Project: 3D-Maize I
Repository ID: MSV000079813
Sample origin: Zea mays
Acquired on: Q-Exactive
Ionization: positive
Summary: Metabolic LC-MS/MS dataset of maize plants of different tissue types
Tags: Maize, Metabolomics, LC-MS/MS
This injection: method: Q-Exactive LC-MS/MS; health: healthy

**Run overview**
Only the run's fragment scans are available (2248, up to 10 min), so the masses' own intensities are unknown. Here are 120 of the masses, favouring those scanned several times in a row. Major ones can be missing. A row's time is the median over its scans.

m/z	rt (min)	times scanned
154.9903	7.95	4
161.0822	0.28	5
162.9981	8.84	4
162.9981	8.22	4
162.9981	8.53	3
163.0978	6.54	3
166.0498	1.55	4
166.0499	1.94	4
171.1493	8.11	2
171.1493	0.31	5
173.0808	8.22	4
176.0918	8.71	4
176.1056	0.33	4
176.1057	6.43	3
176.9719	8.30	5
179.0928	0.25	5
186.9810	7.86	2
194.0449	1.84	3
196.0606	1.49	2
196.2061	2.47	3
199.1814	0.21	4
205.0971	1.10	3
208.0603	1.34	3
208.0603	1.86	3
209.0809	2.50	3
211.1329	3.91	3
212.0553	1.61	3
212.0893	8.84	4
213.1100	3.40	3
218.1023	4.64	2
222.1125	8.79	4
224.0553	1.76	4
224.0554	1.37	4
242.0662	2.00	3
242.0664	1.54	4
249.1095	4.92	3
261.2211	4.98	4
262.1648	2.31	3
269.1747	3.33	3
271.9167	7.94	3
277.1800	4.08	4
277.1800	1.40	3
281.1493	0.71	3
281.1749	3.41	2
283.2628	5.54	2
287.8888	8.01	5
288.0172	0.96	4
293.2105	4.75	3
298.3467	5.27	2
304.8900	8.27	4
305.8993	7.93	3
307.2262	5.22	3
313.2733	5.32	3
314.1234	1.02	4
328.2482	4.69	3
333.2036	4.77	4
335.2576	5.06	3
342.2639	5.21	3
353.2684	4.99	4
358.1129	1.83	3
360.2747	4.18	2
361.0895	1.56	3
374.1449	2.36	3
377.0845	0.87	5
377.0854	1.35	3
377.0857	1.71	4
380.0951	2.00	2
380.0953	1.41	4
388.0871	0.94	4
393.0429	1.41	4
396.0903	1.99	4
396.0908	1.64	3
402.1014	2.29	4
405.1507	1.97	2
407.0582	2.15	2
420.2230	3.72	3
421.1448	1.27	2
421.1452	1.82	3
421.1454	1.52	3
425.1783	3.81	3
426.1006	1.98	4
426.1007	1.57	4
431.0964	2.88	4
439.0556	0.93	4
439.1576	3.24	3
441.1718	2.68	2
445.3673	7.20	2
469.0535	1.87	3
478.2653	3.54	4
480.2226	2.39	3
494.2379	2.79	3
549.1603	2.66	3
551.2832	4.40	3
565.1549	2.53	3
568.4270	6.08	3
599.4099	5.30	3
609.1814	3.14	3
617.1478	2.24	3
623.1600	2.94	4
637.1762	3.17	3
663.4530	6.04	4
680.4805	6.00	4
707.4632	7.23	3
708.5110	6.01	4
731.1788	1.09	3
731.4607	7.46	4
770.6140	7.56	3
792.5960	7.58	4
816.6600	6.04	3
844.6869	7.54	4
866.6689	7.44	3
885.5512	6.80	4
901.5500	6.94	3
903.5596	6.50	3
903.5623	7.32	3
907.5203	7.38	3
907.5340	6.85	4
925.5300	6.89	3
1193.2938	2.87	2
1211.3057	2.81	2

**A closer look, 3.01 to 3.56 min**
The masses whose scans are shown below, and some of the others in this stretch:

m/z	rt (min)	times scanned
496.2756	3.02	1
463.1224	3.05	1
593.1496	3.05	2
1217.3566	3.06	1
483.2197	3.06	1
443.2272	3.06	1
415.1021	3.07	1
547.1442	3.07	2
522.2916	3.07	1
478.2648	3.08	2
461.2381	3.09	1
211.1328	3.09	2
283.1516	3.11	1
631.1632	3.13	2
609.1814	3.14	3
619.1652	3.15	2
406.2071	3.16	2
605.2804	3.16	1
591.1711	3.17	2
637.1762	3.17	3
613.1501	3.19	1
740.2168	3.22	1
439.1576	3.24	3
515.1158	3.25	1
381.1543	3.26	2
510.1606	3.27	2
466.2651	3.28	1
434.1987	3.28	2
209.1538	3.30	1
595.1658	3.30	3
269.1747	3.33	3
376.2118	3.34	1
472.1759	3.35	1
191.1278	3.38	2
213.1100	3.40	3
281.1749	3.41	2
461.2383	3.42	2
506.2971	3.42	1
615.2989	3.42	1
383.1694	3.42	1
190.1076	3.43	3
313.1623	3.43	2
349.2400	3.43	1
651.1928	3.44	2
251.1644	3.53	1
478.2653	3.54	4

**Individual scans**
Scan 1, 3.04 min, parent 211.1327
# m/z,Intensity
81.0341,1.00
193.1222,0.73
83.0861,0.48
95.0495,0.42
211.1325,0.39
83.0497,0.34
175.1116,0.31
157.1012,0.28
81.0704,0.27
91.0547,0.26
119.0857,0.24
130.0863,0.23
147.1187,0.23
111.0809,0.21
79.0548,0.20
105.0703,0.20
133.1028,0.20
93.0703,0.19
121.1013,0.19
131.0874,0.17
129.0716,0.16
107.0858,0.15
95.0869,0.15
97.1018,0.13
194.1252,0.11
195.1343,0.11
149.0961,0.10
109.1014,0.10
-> Ion formula C12H19O3+; adduct and structure open.
Fragment ions: 211.1325 = precursor; 193.1222 = C12H17O2+ (H2O lost); 175.1116 = C12H15O+ (2 H2O lost); 157.1012 = C12H13+ (3 H2O lost); 149.0961 = C10H13O+ (C2H6O2 lost); 121.1013 = C9H13+ (C3H6O3 lost); 119.0857 = C9H11+ (C3H8O3 lost); 111.0809 = C7H11O+; 109.1014 = C8H13+; 107.0858 = C8H11+; 105.0703 = C8H9+; 97.1018 = C7H13+; 95.0495 = C6H7O+; 93.0703 = C7H9+; 91.0547 = C7H7+; 83.0861 = C6H11+; 83.0497 = C5H7O+; 81.0704 = C6H9+; 81.0341 = C5H5O+; 79.0548 = C6H7+

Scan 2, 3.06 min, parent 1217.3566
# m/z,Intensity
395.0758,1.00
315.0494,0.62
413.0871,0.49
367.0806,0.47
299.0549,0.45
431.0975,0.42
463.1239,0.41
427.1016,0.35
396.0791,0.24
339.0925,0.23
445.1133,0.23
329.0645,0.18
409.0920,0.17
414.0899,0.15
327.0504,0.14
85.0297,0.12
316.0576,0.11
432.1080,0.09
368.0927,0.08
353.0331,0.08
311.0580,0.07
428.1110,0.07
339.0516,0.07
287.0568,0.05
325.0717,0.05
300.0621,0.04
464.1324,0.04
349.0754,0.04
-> Ion formula C56H65O30+; adduct and structure open.
Fragment ions: 463.1239 = C22H23O11+; 445.1133 = C22H21O10+; 431.0975 = C21H19O10+; 413.0871 = C21H17O9+; 409.0920 = C22H17O8+; 395.0758 = C21H15O8+; 339.0925 = C12H19O11+; 339.0516 = C18H11O7+; 327.0504 = C17H11O7+; 325.0717 = C18H13O6+; 316.0576 = C16H12O7+•; 299.0549 = C16H11O6+; 287.0568 = C15H11O6+

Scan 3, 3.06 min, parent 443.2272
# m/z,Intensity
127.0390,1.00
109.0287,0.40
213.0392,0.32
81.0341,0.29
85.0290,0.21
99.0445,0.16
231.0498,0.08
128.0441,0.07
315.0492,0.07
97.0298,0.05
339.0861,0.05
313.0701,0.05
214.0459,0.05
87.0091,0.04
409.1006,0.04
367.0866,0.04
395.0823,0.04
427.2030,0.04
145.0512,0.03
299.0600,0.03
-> Ion formula C22H35O9+; adduct and structure open.
Fragment ions: 231.0498 = C9H11O7+; 213.0392 = C9H9O6+; 127.0390 = C6H7O3+; 109.0287 = C6H5O2+; 99.0445 = C5H7O2+; 85.0290 = C4H5O2+; 81.0341 = C5H5O+

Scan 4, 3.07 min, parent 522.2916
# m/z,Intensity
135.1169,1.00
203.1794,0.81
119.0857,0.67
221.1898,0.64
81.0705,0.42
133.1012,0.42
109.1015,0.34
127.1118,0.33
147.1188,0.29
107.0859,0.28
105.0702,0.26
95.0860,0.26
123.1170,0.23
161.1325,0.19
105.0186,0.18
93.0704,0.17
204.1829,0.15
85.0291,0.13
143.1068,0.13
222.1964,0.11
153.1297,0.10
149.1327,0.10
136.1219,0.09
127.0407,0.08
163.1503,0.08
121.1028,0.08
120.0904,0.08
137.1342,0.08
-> Ion C24H44NO11+, likely [M+NH4]+ of C24H40O11; structure open.
Fragment ions: 221.1898 = C15H25O+; 203.1794 = C15H23+; 161.1325 = C12H17+; 149.1327 = C11H17+; 143.1068 = C8H15O2+; 135.1169 = C10H15+; 133.1012 = C10H13+; 127.1118 = C8H15O+; 123.1170 = C9H15+; 119.0857 = C9H11+; 109.1015 = C8H13+; 107.0859 = C8H11+; 105.0702 = C8H9+; 105.0186 = C3H5O4+; 95.0860 = C7H11+; 93.0704 = C7H9+; 85.0291 = C4H5O2+; 81.0705 = C6H9+

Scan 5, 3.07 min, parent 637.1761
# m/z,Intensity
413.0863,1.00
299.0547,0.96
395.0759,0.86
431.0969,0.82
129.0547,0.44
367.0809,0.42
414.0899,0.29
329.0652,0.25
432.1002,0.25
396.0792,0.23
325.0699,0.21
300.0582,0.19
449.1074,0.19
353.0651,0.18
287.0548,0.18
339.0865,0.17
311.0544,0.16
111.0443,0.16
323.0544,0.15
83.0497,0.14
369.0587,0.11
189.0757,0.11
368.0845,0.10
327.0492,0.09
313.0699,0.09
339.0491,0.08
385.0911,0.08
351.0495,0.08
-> Ion C29H33O16+, likely [M+H]+ of C29H32O16; structure open.
Fragment ions: 449.1074 = C21H21O11+; 431.0969 = C21H19O10+; 413.0863 = C21H17O9+; 395.0759 = C21H15O8+; 367.0809 = C20H15O7+; 339.0865 = C19H15O6+; 299.0547 = C16H11O6+; 287.0548 = C15H11O6+; 189.0757 = C8H13O5+; 129.0547 = C6H9O3+; 111.0443 = C6H7O2+; 83.0497 = C5H7O+

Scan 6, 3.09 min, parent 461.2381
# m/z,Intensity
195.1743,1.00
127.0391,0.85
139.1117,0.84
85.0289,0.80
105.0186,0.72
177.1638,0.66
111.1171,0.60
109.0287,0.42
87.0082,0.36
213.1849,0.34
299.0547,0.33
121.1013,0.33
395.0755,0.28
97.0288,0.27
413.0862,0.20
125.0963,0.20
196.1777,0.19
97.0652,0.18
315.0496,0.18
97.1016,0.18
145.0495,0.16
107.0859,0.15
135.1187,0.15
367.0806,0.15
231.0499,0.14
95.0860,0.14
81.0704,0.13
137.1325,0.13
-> Ion C22H37O10+, likely [M+H]+ of C22H36O10; structure open.
Structure candidates for C22H36O10 [M+H]+, most likely first: CC(CCC1C(C)CC(=O)CC1(C)C)OC1OC(COC(=O)CC(=O)O)C(O)C(O)C1O (in silico) (10%); other (90%)
Fragment ions: 231.0499 = C9H11O7+; 213.1849 = C13H25O2+; 195.1743 = C13H23O+; 177.1638 = C13H21+; 145.0495 = C6H9O4+; 139.1117 = C9H15O+; 137.1325 = C10H17+; 127.0391 = C6H7O3+; 125.0963 = C8H13O+; 121.1013 = C9H13+; 111.1171 = C8H15+; 109.0287 = C6H5O2+; 107.0859 = C8H11+; 105.0186 = C3H5O4+; 97.1016 = C7H13+; 97.0652 = C6H9O+; 97.0288 = C5H5O2+; 95.0860 = C7H11+; 87.0082 = C3H3O3+; 85.0289 = C4H5O2+; 81.0704 = C6H9+

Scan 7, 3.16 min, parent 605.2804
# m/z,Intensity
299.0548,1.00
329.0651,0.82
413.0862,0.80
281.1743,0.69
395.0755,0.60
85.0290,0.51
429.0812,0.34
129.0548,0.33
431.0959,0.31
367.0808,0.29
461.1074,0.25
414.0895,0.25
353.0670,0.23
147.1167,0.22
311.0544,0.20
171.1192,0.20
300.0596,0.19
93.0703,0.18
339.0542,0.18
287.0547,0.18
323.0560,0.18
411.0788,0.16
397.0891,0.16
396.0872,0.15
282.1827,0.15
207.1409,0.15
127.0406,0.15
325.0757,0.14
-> Neutral losses: C12H20O10 to 281.1743. Small ions: 147.1167 C11H15+, 129.0548 C6H9O3+, 93.0703 C7H9+, 85.0290 C4H5O2+.

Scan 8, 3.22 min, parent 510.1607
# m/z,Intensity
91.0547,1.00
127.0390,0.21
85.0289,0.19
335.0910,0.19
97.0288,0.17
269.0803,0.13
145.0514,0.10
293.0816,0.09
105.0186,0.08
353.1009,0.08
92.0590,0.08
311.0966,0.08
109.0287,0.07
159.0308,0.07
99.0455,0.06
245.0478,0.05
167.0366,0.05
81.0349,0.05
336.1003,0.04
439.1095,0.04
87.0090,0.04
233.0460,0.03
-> Ion C23H28NO12+, likely [M+NH4]+ of C23H24O12; structure open. Class: Organooxygen compounds.
Fragment ions: 127.0390 = C6H7O3+; 109.0287 = C6H5O2+; 105.0186 = C3H5O4+; 97.0288 = C5H5O2+; 91.0547 = C7H7+; 85.0289 = C4H5O2+

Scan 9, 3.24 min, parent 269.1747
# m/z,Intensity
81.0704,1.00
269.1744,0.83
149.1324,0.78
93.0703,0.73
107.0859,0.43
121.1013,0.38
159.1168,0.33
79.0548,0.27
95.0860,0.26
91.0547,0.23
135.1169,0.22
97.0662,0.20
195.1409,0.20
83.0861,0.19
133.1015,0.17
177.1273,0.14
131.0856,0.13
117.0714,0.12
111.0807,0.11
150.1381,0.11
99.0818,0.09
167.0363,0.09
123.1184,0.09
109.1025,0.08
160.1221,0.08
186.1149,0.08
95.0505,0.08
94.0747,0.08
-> Ion formula C15H25O4+; adduct and structure open.
Fragment ions: 269.1744 = precursor; 177.1273 = C12H17O+ (C3H8O3 lost); 159.1168 = C12H15+; 149.1324 = C11H17+; 135.1169 = C10H15+; 133.1015 = C10H13+; 131.0856 = C10H11+; 121.1013 = C9H13+; 111.0807 = C7H11O+; 107.0859 = C8H11+; 95.0860 = C7H11+; 93.0703 = C7H9+; 91.0547 = C7H7+; 83.0861 = C6H11+; 81.0704 = C6H9+; 79.0548 = C6H7+

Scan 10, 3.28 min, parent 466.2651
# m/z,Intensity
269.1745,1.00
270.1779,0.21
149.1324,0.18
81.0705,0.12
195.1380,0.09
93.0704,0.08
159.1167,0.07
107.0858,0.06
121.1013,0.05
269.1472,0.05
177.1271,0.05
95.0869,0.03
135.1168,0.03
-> Ion C21H40NO10+, likely [M+NH4]+ of C21H36O10; structure open.
Fragment ions: 269.1745 = C15H25O4+; 195.1380 = C12H19O2+; 177.1271 = C12H17O+; 159.1167 = C12H15+; 149.1324 = C11H17+; 121.1013 = C9H13+; 107.0858 = C8H11+; 93.0704 = C7H9+; 81.0705 = C6H9+

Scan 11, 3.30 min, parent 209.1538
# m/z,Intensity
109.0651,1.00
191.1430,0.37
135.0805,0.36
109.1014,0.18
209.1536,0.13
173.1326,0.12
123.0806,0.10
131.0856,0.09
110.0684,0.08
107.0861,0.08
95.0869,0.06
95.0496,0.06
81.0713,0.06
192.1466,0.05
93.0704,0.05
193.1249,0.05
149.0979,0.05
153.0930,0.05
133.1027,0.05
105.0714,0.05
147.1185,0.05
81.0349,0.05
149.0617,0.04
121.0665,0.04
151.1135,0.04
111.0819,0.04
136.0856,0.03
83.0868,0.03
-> Ion formula C13H21O2+; adduct and structure open.
Fragment ions: 209.1536 = precursor; 191.1430 = C13H19O+ (H2O lost); 173.1326 = C13H17+ (2 H2O lost); 135.0805 = C9H11O+ (C4H10O lost); 131.0856 = C10H11+; 123.0806 = C8H11O+ (C5H10O lost); 109.1014 = C8H13+; 109.0651 = C7H9O+; 107.0861 = C8H11+; 95.0496 = C6H7O+; 93.0704 = C7H9+

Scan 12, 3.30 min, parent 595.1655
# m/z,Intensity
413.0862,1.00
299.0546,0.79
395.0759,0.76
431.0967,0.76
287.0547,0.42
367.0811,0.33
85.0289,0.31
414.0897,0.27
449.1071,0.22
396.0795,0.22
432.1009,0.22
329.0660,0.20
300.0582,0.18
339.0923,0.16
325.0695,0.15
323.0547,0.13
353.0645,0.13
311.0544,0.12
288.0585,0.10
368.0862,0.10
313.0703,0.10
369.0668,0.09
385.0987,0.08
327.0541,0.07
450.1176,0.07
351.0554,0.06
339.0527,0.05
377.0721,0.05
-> Ion formula C27H31O15+; adduct and structure open.

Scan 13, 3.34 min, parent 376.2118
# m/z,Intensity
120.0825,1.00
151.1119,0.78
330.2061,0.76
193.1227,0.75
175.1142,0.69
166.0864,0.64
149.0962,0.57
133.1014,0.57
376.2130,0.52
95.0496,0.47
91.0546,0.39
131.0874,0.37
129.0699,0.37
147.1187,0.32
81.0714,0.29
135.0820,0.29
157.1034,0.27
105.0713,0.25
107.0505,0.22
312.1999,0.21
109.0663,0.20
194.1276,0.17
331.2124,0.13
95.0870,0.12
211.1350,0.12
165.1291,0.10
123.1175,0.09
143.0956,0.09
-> Ion C21H30NO5+, likely [M+H]+ of C21H29NO5; structure open.
Fragment ions: 376.2130 = precursor; 330.2061 = C20H28NO3+ (CH2O2 lost); 193.1227 = C12H17O2+; 166.0864 = C9H12NO2+; 151.1119 = C10H15O+; 149.0962 = C10H13O+; 133.1014 = C10H13+; 129.0699 = C10H9+; 123.1175 = C9H15+; 95.0496 = C6H7O+; 91.0546 = C7H7+

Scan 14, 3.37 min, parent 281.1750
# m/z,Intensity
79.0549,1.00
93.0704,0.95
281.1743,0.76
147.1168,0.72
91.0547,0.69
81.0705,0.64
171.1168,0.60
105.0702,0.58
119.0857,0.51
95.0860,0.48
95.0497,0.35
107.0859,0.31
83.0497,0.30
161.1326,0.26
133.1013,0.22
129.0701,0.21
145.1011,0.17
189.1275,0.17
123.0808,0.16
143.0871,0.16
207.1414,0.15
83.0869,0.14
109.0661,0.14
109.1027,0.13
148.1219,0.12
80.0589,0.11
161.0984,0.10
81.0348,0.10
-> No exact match. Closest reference: 3-methylidene-4-[(E)-3-methyl-4-(4-methyl-5-oxooxolan-2-yl)but-2-enyl]oxolan-2-one, C=C1C(=O)OCC1CC=C(C)CC1CC(C)C(=O)O1 ([M+H]+ 265.1434), shifted by +16.0313 (+CH4). That gives C16H24O4 ([M+H]+). The formula is firmer than the structure.
Fragment ions: 281.1743 = precursor; 189.1275 = C13H17O+ (C3H8O3 lost); 171.1168 = C13H15+; 161.1326 = C12H17+; 147.1168 = C11H15+; 145.1011 = C11H13+; 133.1013 = C10H13+; 129.0701 = C10H9+; 123.0808 = C8H11O+; 119.0857 = C9H11+; 109.0661 = C7H9O+; 107.0859 = C8H11+; 105.0702 = C8H9+; 95.0860 = C7H11+; 95.0497 = C6H7O+; 93.0704 = C7H9+; 91.0547 = C7H7+; 81.0705 = C6H9+; 79.0549 = C6H7+

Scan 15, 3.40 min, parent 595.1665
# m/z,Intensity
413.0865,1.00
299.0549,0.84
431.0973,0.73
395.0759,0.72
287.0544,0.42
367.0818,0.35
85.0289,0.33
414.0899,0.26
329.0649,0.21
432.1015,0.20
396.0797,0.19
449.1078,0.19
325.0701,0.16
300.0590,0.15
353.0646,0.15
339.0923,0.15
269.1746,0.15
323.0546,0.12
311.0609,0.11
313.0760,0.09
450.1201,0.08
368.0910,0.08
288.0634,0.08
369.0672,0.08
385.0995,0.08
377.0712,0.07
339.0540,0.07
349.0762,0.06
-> Ion formula C27H31O15+; adduct and structure open.
Fragment ions: 449.1078 = C21H21O11+; 431.0973 = C21H19O10+; 413.0865 = C21H17O9+; 385.0995 = C13H21O13+; 377.0712 = C14H17O12+; 369.0672 = C12H17O13+; 367.0818 = C20H15O7+; 349.0762 = C13H17O11+; 339.0923 = C12H19O11+; 311.0609 = C10H15O11+; 299.0549 = C16H11O6+; 269.1746 = C15H25O4+; 85.0289 = C4H5O2+

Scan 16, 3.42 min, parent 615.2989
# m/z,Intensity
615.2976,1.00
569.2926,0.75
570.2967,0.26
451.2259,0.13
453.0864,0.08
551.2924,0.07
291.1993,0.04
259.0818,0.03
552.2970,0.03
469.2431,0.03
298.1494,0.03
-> Ranked ion formulas (unconfirmed): C33H42F3N4O2S+ 0.10.

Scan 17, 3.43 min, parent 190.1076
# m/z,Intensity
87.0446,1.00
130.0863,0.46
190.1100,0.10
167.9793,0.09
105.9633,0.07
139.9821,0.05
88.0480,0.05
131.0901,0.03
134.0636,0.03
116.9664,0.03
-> Ion formula C8H16NO4+; adduct and structure open.
Fragment ions: 190.1100 = precursor; 130.0863 = C6H12NO2+ (C2H4O2 lost); 87.0446 = C4H7O2+

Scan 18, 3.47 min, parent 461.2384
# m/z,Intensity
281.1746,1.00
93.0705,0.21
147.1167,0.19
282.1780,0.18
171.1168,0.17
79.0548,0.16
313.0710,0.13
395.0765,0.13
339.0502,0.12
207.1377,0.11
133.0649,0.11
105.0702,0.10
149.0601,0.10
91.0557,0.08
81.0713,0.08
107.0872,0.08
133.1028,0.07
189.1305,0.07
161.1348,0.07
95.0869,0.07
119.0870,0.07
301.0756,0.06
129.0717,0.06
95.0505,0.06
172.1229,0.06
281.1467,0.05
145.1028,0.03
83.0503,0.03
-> Ion C22H37O10+, likely [M+H]+ of C22H36O10; structure open.
Fragment ions: 281.1746 = C16H25O4+; 207.1377 = C13H19O2+; 171.1168 = C13H15+; 149.0601 = C9H9O2+; 147.1167 = C11H15+; 133.0649 = C9H9O+; 105.0702 = C8H9+; 93.0705 = C7H9+; 79.0548 = C6H7+

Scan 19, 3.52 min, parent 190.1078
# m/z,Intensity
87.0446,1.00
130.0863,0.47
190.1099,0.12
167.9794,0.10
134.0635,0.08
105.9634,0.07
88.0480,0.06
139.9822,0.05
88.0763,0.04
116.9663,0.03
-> Ion formula C8H16NO4+; adduct and structure open. Class: Carboxylic acids and derivatives.
Fragment ions: 190.1099 = precursor; 130.0863 = C6H12NO2+ (C2H4O2 lost); 87.0446 = C4H7O2+

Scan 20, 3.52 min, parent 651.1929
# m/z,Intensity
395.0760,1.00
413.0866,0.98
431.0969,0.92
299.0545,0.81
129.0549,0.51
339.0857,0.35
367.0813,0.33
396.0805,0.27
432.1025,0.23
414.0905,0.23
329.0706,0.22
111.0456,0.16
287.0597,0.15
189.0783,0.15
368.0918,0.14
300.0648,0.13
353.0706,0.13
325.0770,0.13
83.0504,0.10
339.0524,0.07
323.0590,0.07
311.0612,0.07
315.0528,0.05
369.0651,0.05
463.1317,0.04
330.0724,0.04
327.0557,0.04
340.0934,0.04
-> Ion C30H35O16+, likely [M+H]+ of C30H34O16; structure open.
Fragment ions: 463.1317 = C15H27O16+; 431.0969 = C21H19O10+; 413.0866 = C21H17O9+; 395.0760 = C21H15O8+; 367.0813 = C20H15O7+; 327.0557 = C10H15O12+; 325.0770 = C11H17O11+; 311.0612 = C10H15O11+; 129.0549 = C6H9O3+

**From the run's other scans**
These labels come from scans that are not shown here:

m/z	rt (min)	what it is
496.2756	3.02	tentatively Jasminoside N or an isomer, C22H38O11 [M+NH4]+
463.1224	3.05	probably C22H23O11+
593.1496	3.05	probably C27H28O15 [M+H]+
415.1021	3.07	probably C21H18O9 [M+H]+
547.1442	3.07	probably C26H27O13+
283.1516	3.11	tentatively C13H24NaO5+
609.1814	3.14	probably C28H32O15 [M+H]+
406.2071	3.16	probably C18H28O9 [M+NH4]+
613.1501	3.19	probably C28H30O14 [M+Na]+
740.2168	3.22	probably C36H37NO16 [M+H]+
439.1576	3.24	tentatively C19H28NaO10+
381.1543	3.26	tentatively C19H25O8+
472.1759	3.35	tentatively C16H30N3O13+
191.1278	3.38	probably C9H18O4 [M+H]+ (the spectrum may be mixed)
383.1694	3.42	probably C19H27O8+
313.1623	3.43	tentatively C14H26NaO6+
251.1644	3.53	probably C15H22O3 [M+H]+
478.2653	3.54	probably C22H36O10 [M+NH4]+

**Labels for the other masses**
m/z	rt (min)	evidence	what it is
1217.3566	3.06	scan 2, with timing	probably [2M+H]+ of the molecule that gives 609.1814 (C28H32O15)
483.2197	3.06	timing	probably [M+Na]+ of the molecule that gives 461.2381 (C22H36O10)
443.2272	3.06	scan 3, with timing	probably [M+H-H2O]+ of the molecule that gives 461.2381 (C22H36O10)
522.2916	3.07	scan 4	probably C24H40O11 [M+NH4]+
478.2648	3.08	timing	probably [M+NH4]+ of the molecule that gives 461.2381 (C22H36O10)
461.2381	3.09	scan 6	probably C22H36O10 [M+H]+
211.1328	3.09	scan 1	C12H19O3+
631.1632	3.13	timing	probably [M+Na]+ of the molecule that gives 609.1814 (C28H32O15)
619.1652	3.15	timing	probably [M+H-H2O]+ of the molecule that gives 637.1762 (C29H32O16)
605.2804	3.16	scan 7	unknown
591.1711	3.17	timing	probably [M+H-H2O]+ of the molecule that gives 609.1814 (C28H32O15)
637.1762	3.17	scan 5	probably C29H32O16 [M+H]+
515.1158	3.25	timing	probably [M+Na]+ of the molecule that gives 510.1606 (C23H24O12)
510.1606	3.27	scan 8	probably C23H24O12 [M+NH4]+
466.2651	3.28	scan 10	probably C21H36O10 [M+NH4]+
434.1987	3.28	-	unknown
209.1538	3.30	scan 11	C13H21O2+
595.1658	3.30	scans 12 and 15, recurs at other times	probably C27H31O15+ (perhaps background, or a peak's tail)
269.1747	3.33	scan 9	C15H25O4+
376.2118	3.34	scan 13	probably C21H29NO5 [M+H]+
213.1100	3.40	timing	probably [M+Na]+ of the molecule that gives 191.1278 (C9H18O4)
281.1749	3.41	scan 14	probably C16H24O4 [M+H]+
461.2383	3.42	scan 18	probably C22H36O10 [M+H]+
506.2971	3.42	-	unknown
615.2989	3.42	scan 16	unknown
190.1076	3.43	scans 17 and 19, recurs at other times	C8H16NO4+ (perhaps background, or a peak's tail)
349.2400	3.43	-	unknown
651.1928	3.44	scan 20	probably C30H34O16 [M+H]+

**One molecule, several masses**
- At 3.09 min, 4 masses probably come from one molecule, C22H36O10: 461.2381 [M+H]+, 483.2197 [M+Na]+, 478.2648 [M+NH4]+ and 443.2272 [M+H-H2O]+.
- At 3.14 min, 4 masses probably come from one molecule, C28H32O15: 609.1814 [M+H]+, 631.1632 [M+Na]+, 591.1711 [M+H-H2O]+ and 1217.3566 [2M+H]+.
- At 3.17 min, 2 masses probably come from one molecule, C29H32O16: 637.1762 [M+H]+ and 619.1652 [M+H-H2O]+.
- At 3.27 min, 2 masses probably come from one molecule, C23H24O12: 510.1606 [M+NH4]+ and 515.1158 [M+Na]+.
- At 3.38 min, 2 masses probably come from one molecule, C9H18O4: 191.1278 [M+H]+ and 213.1100 [M+Na]+.